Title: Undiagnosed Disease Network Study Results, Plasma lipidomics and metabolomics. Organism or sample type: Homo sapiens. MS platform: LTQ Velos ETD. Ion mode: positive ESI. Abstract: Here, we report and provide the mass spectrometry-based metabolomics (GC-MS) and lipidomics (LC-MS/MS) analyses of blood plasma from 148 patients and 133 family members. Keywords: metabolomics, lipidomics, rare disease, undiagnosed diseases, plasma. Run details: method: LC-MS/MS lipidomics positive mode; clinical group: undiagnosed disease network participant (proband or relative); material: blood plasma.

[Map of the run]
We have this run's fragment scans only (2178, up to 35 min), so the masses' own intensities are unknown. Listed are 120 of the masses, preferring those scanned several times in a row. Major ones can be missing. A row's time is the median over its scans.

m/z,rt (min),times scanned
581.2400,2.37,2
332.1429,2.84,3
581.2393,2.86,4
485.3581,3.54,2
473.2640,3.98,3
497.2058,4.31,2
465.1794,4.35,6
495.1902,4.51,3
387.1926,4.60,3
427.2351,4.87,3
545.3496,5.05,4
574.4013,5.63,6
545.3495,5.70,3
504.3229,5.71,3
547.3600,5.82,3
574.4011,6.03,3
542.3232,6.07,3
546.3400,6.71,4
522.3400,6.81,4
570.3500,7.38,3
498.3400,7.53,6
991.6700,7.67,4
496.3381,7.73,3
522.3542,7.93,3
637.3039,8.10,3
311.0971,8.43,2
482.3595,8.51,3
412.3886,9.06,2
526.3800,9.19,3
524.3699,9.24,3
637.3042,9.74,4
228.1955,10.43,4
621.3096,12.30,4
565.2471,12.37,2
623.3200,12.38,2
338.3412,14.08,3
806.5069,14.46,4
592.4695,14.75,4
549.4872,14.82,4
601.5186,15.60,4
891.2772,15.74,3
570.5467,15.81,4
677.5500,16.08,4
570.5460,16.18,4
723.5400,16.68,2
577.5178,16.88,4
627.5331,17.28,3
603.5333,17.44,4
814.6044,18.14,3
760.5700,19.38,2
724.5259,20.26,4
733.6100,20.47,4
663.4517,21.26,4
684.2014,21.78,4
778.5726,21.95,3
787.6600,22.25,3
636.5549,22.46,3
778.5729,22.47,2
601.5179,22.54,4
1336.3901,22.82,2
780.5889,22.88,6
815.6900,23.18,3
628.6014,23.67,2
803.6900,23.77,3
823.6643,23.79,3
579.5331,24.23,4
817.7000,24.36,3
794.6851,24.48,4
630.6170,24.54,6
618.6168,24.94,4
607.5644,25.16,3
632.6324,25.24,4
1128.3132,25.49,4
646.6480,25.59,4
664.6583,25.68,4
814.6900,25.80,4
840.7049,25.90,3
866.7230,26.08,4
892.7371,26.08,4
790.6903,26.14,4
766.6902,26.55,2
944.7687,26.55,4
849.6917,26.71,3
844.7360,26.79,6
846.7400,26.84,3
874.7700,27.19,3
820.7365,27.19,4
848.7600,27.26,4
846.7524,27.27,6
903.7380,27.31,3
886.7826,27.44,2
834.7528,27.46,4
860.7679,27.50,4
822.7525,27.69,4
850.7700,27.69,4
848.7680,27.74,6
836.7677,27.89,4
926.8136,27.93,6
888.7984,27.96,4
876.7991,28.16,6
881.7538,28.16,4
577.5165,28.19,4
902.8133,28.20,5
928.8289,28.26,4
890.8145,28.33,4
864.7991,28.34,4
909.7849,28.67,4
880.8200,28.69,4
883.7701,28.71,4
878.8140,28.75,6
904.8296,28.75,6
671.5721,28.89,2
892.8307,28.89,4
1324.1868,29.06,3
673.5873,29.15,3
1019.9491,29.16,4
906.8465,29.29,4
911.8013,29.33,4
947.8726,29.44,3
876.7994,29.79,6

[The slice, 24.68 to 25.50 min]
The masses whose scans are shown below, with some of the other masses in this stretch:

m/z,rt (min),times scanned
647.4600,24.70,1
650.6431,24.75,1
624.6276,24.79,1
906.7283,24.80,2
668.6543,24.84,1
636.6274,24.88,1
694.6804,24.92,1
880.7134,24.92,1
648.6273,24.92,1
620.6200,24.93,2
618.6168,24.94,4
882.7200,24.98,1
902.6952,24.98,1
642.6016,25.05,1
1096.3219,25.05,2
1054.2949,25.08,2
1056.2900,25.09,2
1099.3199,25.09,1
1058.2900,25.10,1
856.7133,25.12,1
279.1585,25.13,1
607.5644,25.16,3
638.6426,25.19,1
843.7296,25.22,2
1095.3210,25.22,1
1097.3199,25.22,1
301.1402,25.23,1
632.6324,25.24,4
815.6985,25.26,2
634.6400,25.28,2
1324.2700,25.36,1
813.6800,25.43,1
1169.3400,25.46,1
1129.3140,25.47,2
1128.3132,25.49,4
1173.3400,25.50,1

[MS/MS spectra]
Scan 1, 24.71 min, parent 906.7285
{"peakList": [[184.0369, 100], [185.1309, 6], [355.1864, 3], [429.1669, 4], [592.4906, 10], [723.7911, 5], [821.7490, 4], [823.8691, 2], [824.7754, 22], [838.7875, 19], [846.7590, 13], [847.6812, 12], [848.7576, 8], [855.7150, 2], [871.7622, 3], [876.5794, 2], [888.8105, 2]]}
Likely the lipid PC O-46:5 (C54H100NO7P, [M+H]+). This scan alone may not settle the call. (p = 0.77).
Peak assignments:
  847.6812 C51H94NO6P+•
  184.0369 C4H11NO5P+

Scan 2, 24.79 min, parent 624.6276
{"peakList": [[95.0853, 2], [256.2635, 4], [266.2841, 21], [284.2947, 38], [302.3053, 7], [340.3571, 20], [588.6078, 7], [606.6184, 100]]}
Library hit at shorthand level: Cer 40:0;O2 | C40H81NO3 | [M+H]+. Compound class: ceramide.
Peak assignments:
  606.6184 C40H80NO2+ (loss of H2O)
  588.6078 C40H78NO+ (loss of 2 H2O)
  340.3571 C22H46NO+
  302.3053 C18H40NO2+
  284.2947 C18H38NO+
  266.2841 C18H36N+
  256.2635 C16H34NO+
  95.0853 C7H11+

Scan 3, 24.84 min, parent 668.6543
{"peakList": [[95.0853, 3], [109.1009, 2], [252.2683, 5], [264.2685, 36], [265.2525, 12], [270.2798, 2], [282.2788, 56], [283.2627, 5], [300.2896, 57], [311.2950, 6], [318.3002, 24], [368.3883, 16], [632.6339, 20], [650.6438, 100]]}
Likely the lipid Cer 42:0;O3 (C42H85NO4, [M+H]+). (p = 0.74).
Peak assignments:
  650.6438 C42H84NO3+ (loss of H2O)
  632.6339 C42H82NO2+ (loss of 2 H2O)
  368.3883 C24H50NO+
  318.3002 C18H40NO3+
  311.2950 C20H39O2+
  300.2896 C18H38NO2+
  283.2627 C18H35O2+
  282.2788 C18H36NO+
  265.2525 C18H33O+
  264.2685 C18H34N+
  252.2683 C17H34N+

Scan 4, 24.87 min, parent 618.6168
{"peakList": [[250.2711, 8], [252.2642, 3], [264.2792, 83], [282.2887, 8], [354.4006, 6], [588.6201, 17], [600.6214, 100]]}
Ion formula C41H80NO2+; adduct and structure open. This scan alone may not settle the call. Much of the strong signal is not assigned to this ion.

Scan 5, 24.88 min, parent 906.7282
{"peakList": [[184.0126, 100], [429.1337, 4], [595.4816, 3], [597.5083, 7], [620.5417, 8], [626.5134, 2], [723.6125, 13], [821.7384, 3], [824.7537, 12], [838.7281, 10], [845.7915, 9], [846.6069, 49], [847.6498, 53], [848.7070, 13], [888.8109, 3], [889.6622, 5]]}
Best ion formula, uncertain: C54H101NO7P+. This scan alone may not settle the call.

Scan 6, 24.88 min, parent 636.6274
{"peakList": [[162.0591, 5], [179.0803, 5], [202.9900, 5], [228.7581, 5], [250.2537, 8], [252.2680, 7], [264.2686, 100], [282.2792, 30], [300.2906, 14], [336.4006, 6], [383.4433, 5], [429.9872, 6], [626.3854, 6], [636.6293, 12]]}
Fragments are those of a ceramide. Mass fits Cer 18:1;O2/23:0, C41H81NO3, as [M+H]+. Double-bond positions are not determined.
Peak assignments:
  636.6293 C41H82NO3+ (precursor)
  282.2792 C18H36NO+
  264.2686 C18H34N+
  252.2680 C17H34N+

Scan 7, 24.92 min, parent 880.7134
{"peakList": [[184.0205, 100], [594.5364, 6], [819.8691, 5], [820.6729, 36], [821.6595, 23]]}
Ion formula C52H99NO7P+; adduct and structure open. This scan alone may not settle the call. Much of the strong signal is not assigned to this ion.

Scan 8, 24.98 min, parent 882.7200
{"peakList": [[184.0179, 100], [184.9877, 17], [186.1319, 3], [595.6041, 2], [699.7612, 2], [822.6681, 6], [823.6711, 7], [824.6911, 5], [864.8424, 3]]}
Best ion formula, uncertain: C52H99NO7P+. What was isolated is the M+2 isotope of that ion.

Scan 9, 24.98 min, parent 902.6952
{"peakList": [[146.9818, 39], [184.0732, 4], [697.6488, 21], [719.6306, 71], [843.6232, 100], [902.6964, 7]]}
Likely the lipid PC O-44:4 (C52H98NO7P, [M+Na]+). Another ion of the same compound would help confirm this. (p = 0.79).
Peak assignments:
  902.6964 C52H98NNaO7P+ (precursor)
  843.6232 C49H89NaO7P+ (loss of C3H9N)
  697.6488 C47H85O3+
  146.9818 C2H5NaO4P+

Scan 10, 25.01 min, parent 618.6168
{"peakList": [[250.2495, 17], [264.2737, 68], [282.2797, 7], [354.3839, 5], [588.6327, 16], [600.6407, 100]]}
Appears at about the same time as scan 6, and the two masses fit one molecule, C41H81NO3, as [M+H]+ there and [M+H-H2O]+ here. So this ion is probably C41H80NO2+.

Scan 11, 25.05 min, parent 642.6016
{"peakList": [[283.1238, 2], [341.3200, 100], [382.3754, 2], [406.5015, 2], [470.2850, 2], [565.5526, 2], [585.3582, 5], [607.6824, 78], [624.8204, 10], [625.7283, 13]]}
Best ion formula, uncertain: C39H80NO5+.

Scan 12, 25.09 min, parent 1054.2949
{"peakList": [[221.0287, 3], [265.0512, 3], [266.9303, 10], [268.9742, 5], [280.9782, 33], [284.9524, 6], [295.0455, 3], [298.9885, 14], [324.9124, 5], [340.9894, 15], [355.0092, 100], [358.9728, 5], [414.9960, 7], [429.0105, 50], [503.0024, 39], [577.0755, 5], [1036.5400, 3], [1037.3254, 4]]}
Likely siloxane background ion. This scan alone may not settle the call. (p = 0.93)

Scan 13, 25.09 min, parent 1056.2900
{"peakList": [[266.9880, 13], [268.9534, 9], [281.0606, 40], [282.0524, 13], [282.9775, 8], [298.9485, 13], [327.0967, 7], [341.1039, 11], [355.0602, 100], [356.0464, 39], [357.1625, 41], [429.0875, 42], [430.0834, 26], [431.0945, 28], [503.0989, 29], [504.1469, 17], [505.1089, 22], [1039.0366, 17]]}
Likely siloxane background ion. This scan alone may not settle the call. (p = 0.93)

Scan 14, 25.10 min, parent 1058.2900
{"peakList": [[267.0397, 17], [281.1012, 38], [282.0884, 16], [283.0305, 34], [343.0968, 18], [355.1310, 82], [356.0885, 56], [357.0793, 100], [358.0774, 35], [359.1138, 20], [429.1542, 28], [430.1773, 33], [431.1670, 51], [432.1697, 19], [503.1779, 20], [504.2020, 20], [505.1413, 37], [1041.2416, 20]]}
Likely siloxane background ion. This scan alone may not settle the call. (p = 0.93)

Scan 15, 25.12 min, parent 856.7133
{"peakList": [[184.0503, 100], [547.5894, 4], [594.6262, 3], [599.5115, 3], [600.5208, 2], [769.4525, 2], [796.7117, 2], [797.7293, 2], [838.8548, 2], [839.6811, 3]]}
Best ion formula, uncertain: C50H99NO7P+. This scan alone may not settle the call. (p = 0.75)

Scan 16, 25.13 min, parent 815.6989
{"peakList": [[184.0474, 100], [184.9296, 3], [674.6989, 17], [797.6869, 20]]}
Best ion formula, uncertain: C47H96N2O6P+.

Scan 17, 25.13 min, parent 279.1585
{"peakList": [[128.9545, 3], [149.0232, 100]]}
Likely formula C16H22O4 ([M+H]+, ion C16H23O4+). (p = 0.98). Likely class: Benzene and substituted derivatives.
Peak assignments:
  149.0232 C8H5O3+

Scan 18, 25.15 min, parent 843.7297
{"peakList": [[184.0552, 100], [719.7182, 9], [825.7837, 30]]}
Best ion formula, uncertain: C49H100N2O6P+. This scan alone may not settle the call. Much of the strong signal is not assigned to this ion.

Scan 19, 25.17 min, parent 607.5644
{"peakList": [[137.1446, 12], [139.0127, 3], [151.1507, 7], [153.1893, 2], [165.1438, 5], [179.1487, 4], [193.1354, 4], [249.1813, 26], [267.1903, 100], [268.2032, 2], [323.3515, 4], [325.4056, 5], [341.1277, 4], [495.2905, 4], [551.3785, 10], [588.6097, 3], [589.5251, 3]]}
Ion formula C39H75O4+; adduct and structure open. This scan alone may not settle the call.

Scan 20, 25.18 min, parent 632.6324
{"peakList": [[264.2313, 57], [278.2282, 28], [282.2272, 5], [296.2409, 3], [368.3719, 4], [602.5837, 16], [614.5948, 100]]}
Best ion formula, uncertain: C42H82NO2+. This scan alone may not settle the call.

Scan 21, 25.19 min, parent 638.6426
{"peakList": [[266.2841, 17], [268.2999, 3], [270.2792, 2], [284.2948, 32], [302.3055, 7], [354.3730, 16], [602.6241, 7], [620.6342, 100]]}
Likely the lipid Cer 41:0;O2 (C41H83NO3, [M+H]+). (p = 0.82).
Peak assignments:
  620.6342 C41H82NO2+ (loss of H2O)
  602.6241 C41H80NO+ (loss of 2 H2O)
  354.3730 C23H48NO+
  302.3055 C18H40NO2+
  284.2948 C18H38NO+
  266.2841 C18H36N+

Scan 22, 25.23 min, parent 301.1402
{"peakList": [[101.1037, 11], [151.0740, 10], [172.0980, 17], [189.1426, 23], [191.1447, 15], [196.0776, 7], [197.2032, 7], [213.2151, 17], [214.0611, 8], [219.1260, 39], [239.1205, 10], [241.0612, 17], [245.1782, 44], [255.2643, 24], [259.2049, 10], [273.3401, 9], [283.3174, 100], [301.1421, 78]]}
Best ion formula, uncertain: C16H22NaO4+. This scan alone may not settle the call. Much of the strong signal is not assigned to this ion.

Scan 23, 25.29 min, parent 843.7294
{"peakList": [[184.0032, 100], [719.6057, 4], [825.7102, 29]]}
Best ion formula, uncertain: C49H100N2O6P+. This scan alone may not settle the call.

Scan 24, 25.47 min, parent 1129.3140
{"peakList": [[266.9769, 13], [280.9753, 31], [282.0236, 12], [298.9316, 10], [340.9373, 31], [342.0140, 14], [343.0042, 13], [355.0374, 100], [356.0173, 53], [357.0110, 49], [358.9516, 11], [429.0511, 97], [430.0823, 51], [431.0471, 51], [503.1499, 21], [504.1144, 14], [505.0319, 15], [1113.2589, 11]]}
Likely siloxane background ion. This scan alone may not settle the call. (p = 0.93)

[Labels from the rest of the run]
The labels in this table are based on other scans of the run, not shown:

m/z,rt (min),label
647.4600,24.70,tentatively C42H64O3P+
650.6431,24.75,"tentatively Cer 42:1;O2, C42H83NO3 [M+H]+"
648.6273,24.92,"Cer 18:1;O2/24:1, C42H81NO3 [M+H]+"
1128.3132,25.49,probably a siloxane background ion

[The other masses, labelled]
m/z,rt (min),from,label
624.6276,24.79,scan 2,"putatively Cer 40:0;O2, C40H81NO3 [M+H]+"
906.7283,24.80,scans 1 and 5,"likely PC O-46:5, C54H100NO7P [M+H]+"
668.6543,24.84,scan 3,"likely Cer 42:0;O3, C42H85NO4 [M+H]+"
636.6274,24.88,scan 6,"Cer 18:1;O2/23:0, C41H81NO3 [M+H]+"
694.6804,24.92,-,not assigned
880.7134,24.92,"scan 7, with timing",probably [M+H]+ of the molecule that gives 902.6952 (likely PC O-44:4)
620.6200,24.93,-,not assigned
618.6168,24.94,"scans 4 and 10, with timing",probably [M+H-H2O]+ of the molecule that gives 636.6274 (Cer 18:1;O2/23:0)
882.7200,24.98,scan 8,perhaps an isotope peak of C52H99NO7P+
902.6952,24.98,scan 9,"likely PC O-44:4, C52H98NO7P [M+Na]+"
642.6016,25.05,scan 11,tentatively C39H80NO5+
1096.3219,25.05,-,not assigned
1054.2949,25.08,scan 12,probably a siloxane background ion
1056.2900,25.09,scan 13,probably a siloxane background ion
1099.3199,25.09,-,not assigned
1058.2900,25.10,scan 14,probably a siloxane background ion
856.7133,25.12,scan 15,tentatively C50H99NO7P+
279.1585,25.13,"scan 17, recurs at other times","probably C16H22O4 [M+H]+ (perhaps background, or a peak's tail)"
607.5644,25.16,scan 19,probably C39H75O4+
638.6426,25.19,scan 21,"likely Cer 41:0;O2, C41H83NO3 [M+H]+"
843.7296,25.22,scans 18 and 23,tentatively C49H100N2O6P+ (the spectrum may be mixed)
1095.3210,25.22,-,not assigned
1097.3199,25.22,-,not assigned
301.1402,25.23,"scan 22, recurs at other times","tentatively C16H22NaO4+ (the spectrum may be mixed) (perhaps background, or a peak's tail)"
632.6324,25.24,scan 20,tentatively C42H82NO2+
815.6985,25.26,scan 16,tentatively C47H96N2O6P+
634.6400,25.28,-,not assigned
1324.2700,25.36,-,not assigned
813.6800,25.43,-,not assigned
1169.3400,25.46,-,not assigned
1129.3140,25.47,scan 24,probably a siloxane background ion
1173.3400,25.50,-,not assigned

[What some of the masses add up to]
- At 24.88 min, 2 masses probably come from one molecule, Cer 18:1;O2/23:0 (C41H81NO3): 636.6274 [M+H]+ and 618.6168 [M+H-H2O]+.
- At 24.98 min, 2 masses probably come from one molecule, likely PC O-44:4 (C52H98NO7P): 902.6952 [M+Na]+ and 880.7134 [M+H]+.